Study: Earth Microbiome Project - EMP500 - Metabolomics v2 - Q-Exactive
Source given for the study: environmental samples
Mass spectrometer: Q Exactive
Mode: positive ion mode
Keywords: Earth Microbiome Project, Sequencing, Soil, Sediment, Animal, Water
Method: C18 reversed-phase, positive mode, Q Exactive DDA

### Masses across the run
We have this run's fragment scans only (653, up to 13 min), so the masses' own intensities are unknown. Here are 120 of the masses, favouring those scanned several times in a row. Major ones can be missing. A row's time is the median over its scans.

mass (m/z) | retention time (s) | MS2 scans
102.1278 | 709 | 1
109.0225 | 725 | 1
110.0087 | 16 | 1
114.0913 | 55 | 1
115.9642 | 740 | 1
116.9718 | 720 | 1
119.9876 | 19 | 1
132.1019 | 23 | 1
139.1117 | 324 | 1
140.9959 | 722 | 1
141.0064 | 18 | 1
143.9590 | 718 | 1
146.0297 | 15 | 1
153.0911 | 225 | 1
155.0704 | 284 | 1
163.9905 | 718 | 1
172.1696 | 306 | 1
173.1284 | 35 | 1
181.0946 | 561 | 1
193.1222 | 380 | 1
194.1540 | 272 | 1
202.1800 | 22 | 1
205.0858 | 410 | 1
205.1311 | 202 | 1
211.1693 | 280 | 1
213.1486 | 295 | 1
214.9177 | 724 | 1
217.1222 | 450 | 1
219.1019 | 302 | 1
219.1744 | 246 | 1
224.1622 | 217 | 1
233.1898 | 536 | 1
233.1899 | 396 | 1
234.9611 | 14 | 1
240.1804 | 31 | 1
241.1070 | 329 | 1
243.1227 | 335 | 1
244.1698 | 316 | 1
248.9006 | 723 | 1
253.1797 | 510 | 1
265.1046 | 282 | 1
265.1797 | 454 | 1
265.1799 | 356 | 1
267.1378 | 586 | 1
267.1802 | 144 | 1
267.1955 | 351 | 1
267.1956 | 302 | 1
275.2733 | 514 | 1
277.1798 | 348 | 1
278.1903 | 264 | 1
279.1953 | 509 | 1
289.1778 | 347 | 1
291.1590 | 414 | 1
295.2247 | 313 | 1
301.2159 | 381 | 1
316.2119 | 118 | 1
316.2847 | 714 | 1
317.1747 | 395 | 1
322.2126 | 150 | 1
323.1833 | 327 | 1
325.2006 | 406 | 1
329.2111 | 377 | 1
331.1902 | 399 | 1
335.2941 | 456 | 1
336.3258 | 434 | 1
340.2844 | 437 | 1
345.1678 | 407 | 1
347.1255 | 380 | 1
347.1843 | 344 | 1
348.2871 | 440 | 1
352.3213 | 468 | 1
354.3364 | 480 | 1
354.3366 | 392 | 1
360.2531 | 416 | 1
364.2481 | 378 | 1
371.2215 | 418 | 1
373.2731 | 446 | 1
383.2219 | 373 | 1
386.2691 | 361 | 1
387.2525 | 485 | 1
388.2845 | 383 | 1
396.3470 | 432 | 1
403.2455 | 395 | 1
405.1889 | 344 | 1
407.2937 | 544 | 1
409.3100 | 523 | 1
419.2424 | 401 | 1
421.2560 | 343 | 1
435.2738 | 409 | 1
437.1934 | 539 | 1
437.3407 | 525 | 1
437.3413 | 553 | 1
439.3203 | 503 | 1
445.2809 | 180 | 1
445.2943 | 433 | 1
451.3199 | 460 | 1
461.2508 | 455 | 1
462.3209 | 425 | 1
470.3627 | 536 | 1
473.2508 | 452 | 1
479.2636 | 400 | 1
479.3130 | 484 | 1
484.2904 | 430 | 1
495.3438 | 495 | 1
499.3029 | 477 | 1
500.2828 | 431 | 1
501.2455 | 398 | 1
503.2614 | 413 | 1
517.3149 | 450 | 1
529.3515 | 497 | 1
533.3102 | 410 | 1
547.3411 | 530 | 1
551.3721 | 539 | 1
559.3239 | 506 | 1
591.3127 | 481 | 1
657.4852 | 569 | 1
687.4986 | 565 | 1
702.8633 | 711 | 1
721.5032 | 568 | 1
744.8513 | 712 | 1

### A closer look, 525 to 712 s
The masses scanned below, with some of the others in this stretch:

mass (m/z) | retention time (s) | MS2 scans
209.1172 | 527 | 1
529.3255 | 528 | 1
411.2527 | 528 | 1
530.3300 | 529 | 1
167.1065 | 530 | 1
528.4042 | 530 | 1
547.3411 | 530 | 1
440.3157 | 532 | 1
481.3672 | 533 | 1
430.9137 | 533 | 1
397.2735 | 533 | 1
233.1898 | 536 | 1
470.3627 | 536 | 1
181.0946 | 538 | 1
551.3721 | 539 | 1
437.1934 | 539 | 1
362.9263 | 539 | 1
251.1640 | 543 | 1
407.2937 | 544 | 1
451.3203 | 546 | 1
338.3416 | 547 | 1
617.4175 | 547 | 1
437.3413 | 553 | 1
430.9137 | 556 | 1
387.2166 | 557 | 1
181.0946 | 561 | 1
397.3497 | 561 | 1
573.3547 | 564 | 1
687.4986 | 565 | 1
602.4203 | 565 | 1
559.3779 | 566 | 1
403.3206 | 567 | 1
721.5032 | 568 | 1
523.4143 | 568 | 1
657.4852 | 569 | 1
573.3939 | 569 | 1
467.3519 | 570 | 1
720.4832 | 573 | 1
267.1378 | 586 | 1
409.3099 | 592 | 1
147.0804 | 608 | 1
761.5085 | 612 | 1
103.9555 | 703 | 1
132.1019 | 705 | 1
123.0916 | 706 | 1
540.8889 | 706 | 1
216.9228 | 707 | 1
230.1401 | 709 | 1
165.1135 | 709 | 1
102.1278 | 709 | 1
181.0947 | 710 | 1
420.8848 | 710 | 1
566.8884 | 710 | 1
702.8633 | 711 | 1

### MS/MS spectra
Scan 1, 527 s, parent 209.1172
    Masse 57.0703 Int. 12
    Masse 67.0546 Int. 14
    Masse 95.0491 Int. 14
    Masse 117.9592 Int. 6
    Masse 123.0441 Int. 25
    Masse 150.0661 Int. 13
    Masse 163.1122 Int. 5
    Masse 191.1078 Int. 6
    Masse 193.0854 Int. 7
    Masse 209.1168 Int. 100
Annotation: Composition C12H17O3+; not identified further.
Peak formulas, by exact mass:
- 57.0703 C4H9+
- 67.0546 C5H7+
- 95.0491 C6H7O+
- 123.0441 C7H7O2+ (loss of C5H10O)
- 163.1122 C11H15O+ (loss of CH2O2)
- 193.0854 C11H13O3+ (loss of CH4)
- 209.1168 C12H17O3+ precursor

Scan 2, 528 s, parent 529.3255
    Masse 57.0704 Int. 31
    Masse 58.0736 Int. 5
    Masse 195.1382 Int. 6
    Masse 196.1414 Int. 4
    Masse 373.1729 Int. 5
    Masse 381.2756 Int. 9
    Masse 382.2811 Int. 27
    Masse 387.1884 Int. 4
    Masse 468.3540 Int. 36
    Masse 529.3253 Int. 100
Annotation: Formula: undetermined. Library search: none.

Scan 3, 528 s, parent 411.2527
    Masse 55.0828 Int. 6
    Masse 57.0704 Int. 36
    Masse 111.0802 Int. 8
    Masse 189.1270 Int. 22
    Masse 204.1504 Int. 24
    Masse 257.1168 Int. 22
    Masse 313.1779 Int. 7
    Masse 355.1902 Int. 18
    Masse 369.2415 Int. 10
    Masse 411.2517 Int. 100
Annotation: Likely formula C26H34O4 ([M+H]+, ion C26H35O4+).
Peak formulas, by exact mass:
- 57.0704 C4H9+
- 111.0802 C7H11O+
- 189.1270 C13H17O+
- 204.1504 C14H20O+•
- 257.1168 C16H17O3+
- 355.1902 C22H27O4+ (loss of C4H8)
- 369.2415 C24H33O3+ (loss of C2H2O)
- 411.2517 C26H35O4+ precursor

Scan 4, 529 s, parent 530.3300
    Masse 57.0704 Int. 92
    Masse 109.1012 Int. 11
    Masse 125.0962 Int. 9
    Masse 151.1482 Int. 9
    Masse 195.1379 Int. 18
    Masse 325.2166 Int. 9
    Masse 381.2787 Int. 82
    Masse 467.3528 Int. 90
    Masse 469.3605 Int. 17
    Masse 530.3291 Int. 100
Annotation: By mass alone: 151.1482 C11H19+, 125.0962 C8H13O+, 109.1012 C8H13+. Formula: undetermined. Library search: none.

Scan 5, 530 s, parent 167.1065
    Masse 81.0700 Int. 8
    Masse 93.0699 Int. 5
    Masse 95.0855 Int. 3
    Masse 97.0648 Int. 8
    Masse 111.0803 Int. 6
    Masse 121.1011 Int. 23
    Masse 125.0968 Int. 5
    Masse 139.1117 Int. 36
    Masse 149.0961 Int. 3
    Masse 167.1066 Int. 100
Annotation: Composition C10H15O2+; not identified further.
Peak formulas, by exact mass:
- 81.0700 C6H9+ (loss of C4H6O2)
- 93.0699 C7H9+ (loss of C3H6O2)
- 95.0855 C7H11+ (loss of C3H4O2)
- 97.0648 C6H9O+ (loss of C4H6O)
- 111.0803 C7H11O+ (loss of C3H4O)
- 121.1011 C9H13+ (loss of CH2O2)
- 125.0968 C8H13O+ (loss of C2H2O)
- 139.1117 C9H15O+ (loss of CO)
- 149.0961 C10H13O+ (loss of H2O)
- 167.1066 C10H15O2+ precursor

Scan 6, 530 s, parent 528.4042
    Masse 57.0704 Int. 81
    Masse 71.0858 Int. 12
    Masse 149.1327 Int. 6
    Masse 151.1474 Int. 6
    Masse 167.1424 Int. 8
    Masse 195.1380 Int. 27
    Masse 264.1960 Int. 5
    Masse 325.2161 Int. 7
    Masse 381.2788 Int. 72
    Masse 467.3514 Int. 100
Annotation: Level 4: C33H54NO4+.
Peak formulas, by exact mass:
- 57.0704 C4H9+
- 71.0858 C5H11+
- 149.1327 C11H17+
- 151.1474 C11H19+
- 167.1424 C11H19O+
- 195.1380 C12H19O2+
- 264.1960 C16H26NO2+
- 325.2161 C22H29O2+
- 381.2788 C26H37O2+
- 467.3514 C31H47O3+ (loss of C2H7NO)

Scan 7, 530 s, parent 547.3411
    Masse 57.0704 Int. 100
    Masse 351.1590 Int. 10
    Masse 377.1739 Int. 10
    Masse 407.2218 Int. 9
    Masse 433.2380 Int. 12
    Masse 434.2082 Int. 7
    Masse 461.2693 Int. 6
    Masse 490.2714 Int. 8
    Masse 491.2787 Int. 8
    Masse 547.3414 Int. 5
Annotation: Tentative formulas, best first: C35H47O5+ 0.73. Under C35H47O5+: assigned ions: 491.2787 C31H39O5+, 461.2693 C30H37O4+, 433.2380 C28H33O4+, 407.2218 C26H31O4+, 377.1739 C24H25O4+, 351.1590 C22H23O4+, 57.0704 C4H9+. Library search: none.

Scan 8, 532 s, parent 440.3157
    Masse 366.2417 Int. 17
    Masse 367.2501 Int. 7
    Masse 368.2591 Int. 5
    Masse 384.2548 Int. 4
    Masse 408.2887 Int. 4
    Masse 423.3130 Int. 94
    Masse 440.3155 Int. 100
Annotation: Likely formula C28H41NO3 ([M+H]+, ion C28H42NO3+).
Peak formulas, by exact mass:
- 366.2417 C24H32NO2+ (loss of C4H10O)
- 368.2591 C24H34NO2+ (loss of C4H8O)
- 423.3130 C28H41NO2+•
- 440.3155 C28H42NO3+ precursor

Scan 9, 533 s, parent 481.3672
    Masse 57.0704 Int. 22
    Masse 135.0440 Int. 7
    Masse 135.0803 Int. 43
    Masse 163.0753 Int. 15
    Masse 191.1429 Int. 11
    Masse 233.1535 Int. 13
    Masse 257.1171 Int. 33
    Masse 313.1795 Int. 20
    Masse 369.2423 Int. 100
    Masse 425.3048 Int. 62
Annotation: Ion formula probably C32H49O3+.
Peak formulas, by exact mass:
- 57.0704 C4H9+
- 135.0440 C8H7O2+
- 135.0803 C9H11O+
- 163.0753 C10H11O2+
- 191.1429 C13H19O+
- 233.1535 C15H21O2+
- 257.1171 C16H17O3+
- 313.1795 C20H25O3+
- 369.2423 C24H33O3+
- 425.3048 C28H41O3+ (loss of C4H8)

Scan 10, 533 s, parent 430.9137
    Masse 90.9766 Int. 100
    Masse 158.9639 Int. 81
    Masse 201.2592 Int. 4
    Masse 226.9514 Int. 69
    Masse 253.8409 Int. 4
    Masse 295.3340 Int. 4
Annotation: Likely salt cluster ion.

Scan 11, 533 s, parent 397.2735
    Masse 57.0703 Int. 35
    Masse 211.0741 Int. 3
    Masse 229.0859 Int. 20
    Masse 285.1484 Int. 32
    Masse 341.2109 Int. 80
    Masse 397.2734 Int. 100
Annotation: Composition C26H37O3+; not identified further.
Peak formulas, by exact mass:
- 57.0703 C4H9+
- 229.0859 C14H13O3+
- 285.1484 C18H21O3+
- 341.2109 C22H29O3+ (loss of C4H8)
- 397.2734 C26H37O3+ precursor

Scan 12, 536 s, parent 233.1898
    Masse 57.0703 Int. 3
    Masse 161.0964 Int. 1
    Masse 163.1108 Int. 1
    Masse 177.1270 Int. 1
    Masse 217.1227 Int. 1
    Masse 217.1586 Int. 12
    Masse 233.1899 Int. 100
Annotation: Composition C16H25O+; not identified further.
Peak formulas, by exact mass:
- 57.0703 C4H9+
- 161.0964 C11H13O+ (loss of C5H12)
- 163.1108 C11H15O+ (loss of C5H10)
- 177.1270 C12H17O+ (loss of C4H8)
- 217.1586 C15H21O+ (loss of CH4)
- 233.1899 C16H25O+ precursor

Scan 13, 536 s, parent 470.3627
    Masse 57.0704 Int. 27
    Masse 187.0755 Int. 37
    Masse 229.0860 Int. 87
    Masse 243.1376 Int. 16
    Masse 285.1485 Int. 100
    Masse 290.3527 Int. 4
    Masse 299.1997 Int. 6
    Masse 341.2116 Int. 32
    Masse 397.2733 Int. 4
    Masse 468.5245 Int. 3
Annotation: Likely formula C30H44O3 ([M+NH4]+, ion C30H48NO3+).
Peak formulas, by exact mass:
- 57.0704 C4H9+
- 187.0755 C12H11O2+
- 229.0860 C14H13O3+
- 243.1376 C16H19O2+
- 285.1485 C18H21O3+
- 299.1997 C20H27O2+
- 341.2116 C22H29O3+

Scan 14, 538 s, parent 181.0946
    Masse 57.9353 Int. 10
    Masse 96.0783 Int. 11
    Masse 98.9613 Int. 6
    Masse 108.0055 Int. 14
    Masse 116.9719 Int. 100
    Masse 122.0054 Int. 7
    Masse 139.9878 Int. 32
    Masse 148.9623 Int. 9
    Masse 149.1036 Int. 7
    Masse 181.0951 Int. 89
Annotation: Ion formula probably C7H14N2NaO2+.

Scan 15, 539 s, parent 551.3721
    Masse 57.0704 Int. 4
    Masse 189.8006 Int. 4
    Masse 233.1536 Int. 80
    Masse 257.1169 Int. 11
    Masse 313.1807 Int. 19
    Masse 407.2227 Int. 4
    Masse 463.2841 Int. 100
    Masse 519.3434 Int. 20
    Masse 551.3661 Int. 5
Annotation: Likely formula C35H50O5 ([M+H]+, ion C35H51O5+).
Peak formulas, by exact mass:
- 57.0704 C4H9+
- 233.1536 C15H21O2+
- 257.1169 C16H17O3+
- 313.1807 C20H25O3+
- 407.2227 C26H31O4+
- 463.2841 C30H39O4+ (loss of C5H12O)

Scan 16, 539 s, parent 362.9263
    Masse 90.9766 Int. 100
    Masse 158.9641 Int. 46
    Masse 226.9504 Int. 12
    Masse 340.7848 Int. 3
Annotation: Likely salt cluster ion.

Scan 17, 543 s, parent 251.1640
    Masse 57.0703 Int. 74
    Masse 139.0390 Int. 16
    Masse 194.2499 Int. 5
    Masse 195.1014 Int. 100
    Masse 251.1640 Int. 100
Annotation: Tentatively 3,5-Di-Tert-Butyl-4-Hydroxybenzoic Acid, CC(C)(C)c1cc(C(=O)O)cc(C(C)(C)C)c1O or a related isomer (C15H22O3, [M+H]+).
Peak formulas, by exact mass:
- 57.0703 C4H9+
- 139.0390 C7H7O3+
- 195.1014 C11H15O3+ (loss of C4H8)
- 251.1640 C15H23O3+ precursor
Ranked candidates for C15H22O3 [M+H]+:
- 3,5-Di-Tert-Butyl-4-Hydroxybenzoic Acid, CC(C)(C)c1cc(C(=O)O)cc(C(C)(C)C)c1O (0.27)
- none of these (0.73)

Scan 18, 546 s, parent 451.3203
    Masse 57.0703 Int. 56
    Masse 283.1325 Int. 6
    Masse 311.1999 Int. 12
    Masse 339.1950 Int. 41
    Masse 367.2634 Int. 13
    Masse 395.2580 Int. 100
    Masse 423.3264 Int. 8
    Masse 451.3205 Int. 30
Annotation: Composition C30H43O3+; not identified further.
Peak formulas, by exact mass:
- 57.0703 C4H9+
- 283.1325 C18H19O3+
- 311.1999 C21H27O2+
- 339.1950 C22H27O3+
- 367.2634 C25H35O2+ (loss of C5H8O)
- 395.2580 C26H35O3+ (loss of C4H8)
- 423.3264 C29H43O2+ (loss of CO)
- 451.3205 C30H43O3+ precursor

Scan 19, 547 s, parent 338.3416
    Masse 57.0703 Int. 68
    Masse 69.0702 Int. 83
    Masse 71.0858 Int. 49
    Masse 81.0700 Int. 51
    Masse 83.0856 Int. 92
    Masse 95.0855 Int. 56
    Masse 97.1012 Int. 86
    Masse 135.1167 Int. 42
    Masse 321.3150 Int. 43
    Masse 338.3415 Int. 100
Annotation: Likely formula C22H43NO ([M+H]+, ion C22H44NO+). Likely class: Fatty Acyls.
Peak formulas, by exact mass:
- 57.0703 C4H9+
- 69.0702 C5H9+
- 71.0858 C5H11+
- 81.0700 C6H9+
- 83.0856 C6H11+
- 95.0855 C7H11+
- 97.1012 C7H13+
- 135.1167 C10H15+
- 321.3150 C22H41O+ (loss of NH3)
- 338.3415 C22H44NO+ precursor

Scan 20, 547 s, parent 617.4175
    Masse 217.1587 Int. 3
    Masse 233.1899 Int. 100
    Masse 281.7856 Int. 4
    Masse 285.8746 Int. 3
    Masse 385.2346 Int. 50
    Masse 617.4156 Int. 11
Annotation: Tentative formulas, best first: C33H62O8P+ 0.44. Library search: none.

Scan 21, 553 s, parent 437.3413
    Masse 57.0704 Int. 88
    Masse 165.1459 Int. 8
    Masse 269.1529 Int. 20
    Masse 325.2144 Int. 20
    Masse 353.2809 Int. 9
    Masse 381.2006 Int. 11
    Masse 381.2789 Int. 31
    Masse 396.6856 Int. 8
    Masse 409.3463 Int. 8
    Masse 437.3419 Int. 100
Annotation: [M+H]+ of C30H44O2; best candidate, uncertain: COc1c(C(C)(C)C)cc(C=C2C=C(C(C)(C)C)C(=O)C(C(C)(C)C)=C2)cc1C(C)(C)C.
Peak formulas, by exact mass:
- 57.0704 C4H9+
- 269.1529 C18H21O2+
- 381.2789 C26H37O2+ (loss of C4H8)
- 409.3463 C29H45O+ (loss of CO)
- 437.3419 C30H45O2+ precursor
Ranked candidates for C30H44O2 [M+H]+:
- COc1c(C(C)(C)C)cc(C=C2C=C(C(C)(C)C)C(=O)C(C(C)(C)C)=C2)cc1C(C)(C)C (0.58)
- CC(C)(C)c1cc(C=Cc2cc(C(C)(C)C)c(O)c(C(C)(C)C)c2)cc(C(C)(C)C)c1O (0.15)
- none of these (0.27)

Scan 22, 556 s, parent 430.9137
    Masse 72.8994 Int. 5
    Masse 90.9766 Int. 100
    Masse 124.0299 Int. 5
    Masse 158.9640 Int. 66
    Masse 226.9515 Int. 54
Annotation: Likely salt cluster ion.

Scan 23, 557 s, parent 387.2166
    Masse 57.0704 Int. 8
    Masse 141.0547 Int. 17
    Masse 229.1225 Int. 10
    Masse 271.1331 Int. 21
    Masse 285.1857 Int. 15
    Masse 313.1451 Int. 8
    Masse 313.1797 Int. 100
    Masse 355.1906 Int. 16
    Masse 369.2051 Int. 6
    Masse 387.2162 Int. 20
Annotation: Composition C23H31O5+; not identified further.
Peak formulas, by exact mass:
- 57.0704 C4H9+
- 141.0547 C7H9O3+
- 229.1225 C15H17O2+
- 271.1331 C17H19O3+
- 285.1857 C19H25O2+
- 313.1797 C20H25O3+ (loss of C3H6O2)
- 355.1906 C22H27O4+ (loss of CH4O)
- 369.2051 C23H29O4+ (loss of H2O)
- 387.2162 C23H31O5+ precursor

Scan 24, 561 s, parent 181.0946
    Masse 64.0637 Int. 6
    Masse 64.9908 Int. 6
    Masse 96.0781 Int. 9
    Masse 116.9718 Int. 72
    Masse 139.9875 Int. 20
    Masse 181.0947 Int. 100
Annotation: Ion formula probably C7H14N2NaO2+.

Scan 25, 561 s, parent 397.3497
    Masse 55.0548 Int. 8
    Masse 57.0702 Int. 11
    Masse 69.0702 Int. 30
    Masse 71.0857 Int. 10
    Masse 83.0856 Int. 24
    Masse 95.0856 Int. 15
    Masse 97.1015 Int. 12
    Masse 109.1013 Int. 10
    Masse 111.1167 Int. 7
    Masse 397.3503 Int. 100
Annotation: Tentative formulas, best first: C25H49OS+ 0.53. Under C25H49OS+: fragment formulas: 111.1167 C8H15+, 109.1013 C8H13+, 97.1015 C7H13+, 95.0856 C7H11+, 83.0856 C6H11+, 71.0857 C5H11+, 69.0702 C5H9+, 57.0702 C4H9+, 55.0548 C4H7+. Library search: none.

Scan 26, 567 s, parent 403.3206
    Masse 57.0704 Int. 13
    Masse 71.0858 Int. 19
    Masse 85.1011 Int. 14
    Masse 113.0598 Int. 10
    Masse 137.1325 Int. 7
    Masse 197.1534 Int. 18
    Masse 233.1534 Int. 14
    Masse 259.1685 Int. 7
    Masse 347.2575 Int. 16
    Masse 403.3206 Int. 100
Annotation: Composition C26H43O3+; not identified further.
Peak formulas, by exact mass:
- 57.0704 C4H9+
- 71.0858 C5H11+
- 85.1011 C6H13+
- 113.0598 C6H9O2+
- 137.1325 C10H17+
- 197.1534 C12H21O2+
- 233.1534 C15H21O2+
- 259.1685 C17H23O2+
- 347.2575 C22H35O3+ (loss of C4H8)
- 403.3206 C26H43O3+ precursor

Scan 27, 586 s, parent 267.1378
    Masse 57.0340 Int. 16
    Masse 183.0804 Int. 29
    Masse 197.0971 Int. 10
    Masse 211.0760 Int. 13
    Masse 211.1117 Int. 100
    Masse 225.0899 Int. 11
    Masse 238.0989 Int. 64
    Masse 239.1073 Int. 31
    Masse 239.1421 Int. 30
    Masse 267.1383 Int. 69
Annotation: Composition C18H19O2+; not identified further.
Peak formulas, by exact mass:
- 57.0340 C3H5O+
- 183.0804 C13H11O+ (loss of C5H8O)
- 211.0760 C14H11O2+ (loss of C4H8)
- 211.1117 C15H15O+ (loss of C3H4O)
- 238.0989 C16H14O2+•
- 239.1073 C16H15O2+ (loss of C2H4)
- 239.1421 C17H19O+ (loss of CO)
- 267.1383 C18H19O2+ precursor

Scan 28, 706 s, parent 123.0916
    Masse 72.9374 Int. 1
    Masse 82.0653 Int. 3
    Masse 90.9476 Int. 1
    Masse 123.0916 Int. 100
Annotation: Composition C7H11N2+; not identified further.
Peak formulas, by exact mass:
- 82.0653 C5H8N+ (loss of C2H3N)
- 123.0916 C7H11N2+ precursor

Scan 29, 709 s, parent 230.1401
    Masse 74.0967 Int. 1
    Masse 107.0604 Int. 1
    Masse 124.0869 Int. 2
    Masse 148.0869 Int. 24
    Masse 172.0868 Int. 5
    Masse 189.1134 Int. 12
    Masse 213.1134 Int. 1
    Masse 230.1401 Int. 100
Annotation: Composition C12H16N5+; not identified further. Likely class: Diazines.
Peak formulas, by exact mass:
- 107.0604 C6H7N2+
- 124.0869 C6H10N3+
- 148.0869 C8H10N3+ (loss of C4H6N2)
- 172.0868 C10H10N3+ (loss of C2H6N2)
- 189.1134 C10H13N4+ (loss of C2H3N)
- 213.1134 C12H13N4+ (loss of NH3)
- 230.1401 C12H16N5+ precursor

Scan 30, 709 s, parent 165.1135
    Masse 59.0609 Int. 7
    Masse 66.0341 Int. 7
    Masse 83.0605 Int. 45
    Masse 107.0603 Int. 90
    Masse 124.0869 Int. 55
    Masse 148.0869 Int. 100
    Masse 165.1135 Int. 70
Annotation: Composition C8H13N4+; not identified further.
Peak formulas, by exact mass:
- 59.0609 C2H7N2+
- 66.0341 C4H4N+ (loss of C4H9N3)
- 83.0605 C4H7N2+ (loss of C4H6N2)
- 107.0603 C6H7N2+ (loss of C2H6N2)
- 124.0869 C6H10N3+ (loss of C2H3N)
- 148.0869 C8H10N3+ (loss of NH3)
- 165.1135 C8H13N4+ precursor

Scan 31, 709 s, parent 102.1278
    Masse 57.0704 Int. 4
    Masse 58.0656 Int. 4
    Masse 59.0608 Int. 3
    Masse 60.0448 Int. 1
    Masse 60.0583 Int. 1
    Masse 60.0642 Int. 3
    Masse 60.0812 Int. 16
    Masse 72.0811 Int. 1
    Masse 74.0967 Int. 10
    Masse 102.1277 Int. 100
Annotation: Composition C6H16N+; not identified further.
Peak formulas, by exact mass:
- 57.0704 C4H9+ (loss of C2H7N)
- 58.0656 C3H8N+ (loss of C3H8)
- 60.0812 C3H10N+ (loss of C3H6)
- 72.0811 C4H10N+ (loss of C2H6)
- 74.0967 C4H12N+ (loss of C2H4)
- 102.1277 C6H16N+ precursor

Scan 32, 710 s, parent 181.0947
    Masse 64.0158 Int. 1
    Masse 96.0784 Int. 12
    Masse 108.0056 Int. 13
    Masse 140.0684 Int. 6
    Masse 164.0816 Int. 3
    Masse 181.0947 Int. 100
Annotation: Likely formula C7H14N2O2 ([M+Na]+, ion C7H14N2NaO2+).
Peak formulas, by exact mass:
- 64.0158 C2H3NNa+
- 96.0784 C4H11NNa+ (loss of C3H3NO2)
- 108.0056 C3H3NNaO2+ (loss of C4H11N)
- 140.0684 C5H11NNaO2+ (loss of C2H3N)
- 181.0947 C7H14N2NaO2+ precursor
Ranked candidates for C7H14N2O2 [M+Na]+:
- N-(diethylcarbamoyl)acetamide, CCN(CC)C(=O)NC(C)=O (0.14)
- none of these (0.86)

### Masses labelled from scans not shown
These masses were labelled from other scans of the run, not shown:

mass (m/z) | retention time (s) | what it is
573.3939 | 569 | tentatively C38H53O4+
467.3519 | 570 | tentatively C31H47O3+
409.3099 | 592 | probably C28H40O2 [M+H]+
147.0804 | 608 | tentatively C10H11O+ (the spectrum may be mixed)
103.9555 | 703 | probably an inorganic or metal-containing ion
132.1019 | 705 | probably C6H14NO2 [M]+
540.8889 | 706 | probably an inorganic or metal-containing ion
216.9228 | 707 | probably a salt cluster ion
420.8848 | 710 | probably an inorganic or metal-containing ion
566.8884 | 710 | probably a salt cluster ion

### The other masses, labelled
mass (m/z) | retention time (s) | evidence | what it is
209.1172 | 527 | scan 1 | C12H17O3+
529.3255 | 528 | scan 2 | no label
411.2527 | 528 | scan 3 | probably C26H34O4 [M+H]+
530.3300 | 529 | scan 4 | no label
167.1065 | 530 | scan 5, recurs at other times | C10H15O2+ (perhaps background, or a peak's tail)
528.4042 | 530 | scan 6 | C33H54NO4+
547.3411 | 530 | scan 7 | no label
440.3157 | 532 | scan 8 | probably C28H41NO3 [M+H]+
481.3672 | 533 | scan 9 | tentatively C32H49O3+
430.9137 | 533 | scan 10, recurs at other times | probably a salt cluster ion (perhaps background, or a peak's tail)
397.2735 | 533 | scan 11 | C26H37O3+
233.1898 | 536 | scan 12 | C16H25O+
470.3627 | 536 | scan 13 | probably C30H44O3 [M+NH4]+
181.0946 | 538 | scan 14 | tentatively C7H14N2NaO2+
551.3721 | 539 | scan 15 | probably C35H50O5 [M+H]+
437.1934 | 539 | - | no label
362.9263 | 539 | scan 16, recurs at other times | probably a salt cluster ion (perhaps background, or a peak's tail)
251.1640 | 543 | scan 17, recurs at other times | tentatively 3,5-Di-Tert-Butyl-4-Hydroxybenzoic Acid or an isomer, C15H22O3 [M+H]+, usually a lab contaminant (perhaps background, or a peak's tail)
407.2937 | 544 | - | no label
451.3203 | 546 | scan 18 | C30H43O3+
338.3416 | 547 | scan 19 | probably C22H43NO [M+H]+
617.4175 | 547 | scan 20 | no label
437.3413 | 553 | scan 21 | tentatively COc1c(C(C)(C)C)cc(C=C2C=C(C(C)(C)C)C(=O)C(C(C)(C)C)=C2)cc1C(C)(C)C, C30H44O2 [M+H]+
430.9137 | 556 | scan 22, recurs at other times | probably a salt cluster ion (perhaps background, or a peak's tail)
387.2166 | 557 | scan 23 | C23H31O5+
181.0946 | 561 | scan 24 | tentatively C7H14N2NaO2+
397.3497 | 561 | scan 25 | no label
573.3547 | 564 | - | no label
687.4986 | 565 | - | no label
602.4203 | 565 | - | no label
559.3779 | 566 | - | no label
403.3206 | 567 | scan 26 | C26H43O3+
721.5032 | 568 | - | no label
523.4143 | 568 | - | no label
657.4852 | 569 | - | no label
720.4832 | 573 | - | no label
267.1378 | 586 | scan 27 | C18H19O2+
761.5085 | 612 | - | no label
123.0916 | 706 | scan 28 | C7H11N2+
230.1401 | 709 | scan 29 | C12H16N5+
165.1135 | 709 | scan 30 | C8H13N4+
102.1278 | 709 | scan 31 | C6H16N+
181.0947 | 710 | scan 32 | probably C7H14N2O2 [M+Na]+
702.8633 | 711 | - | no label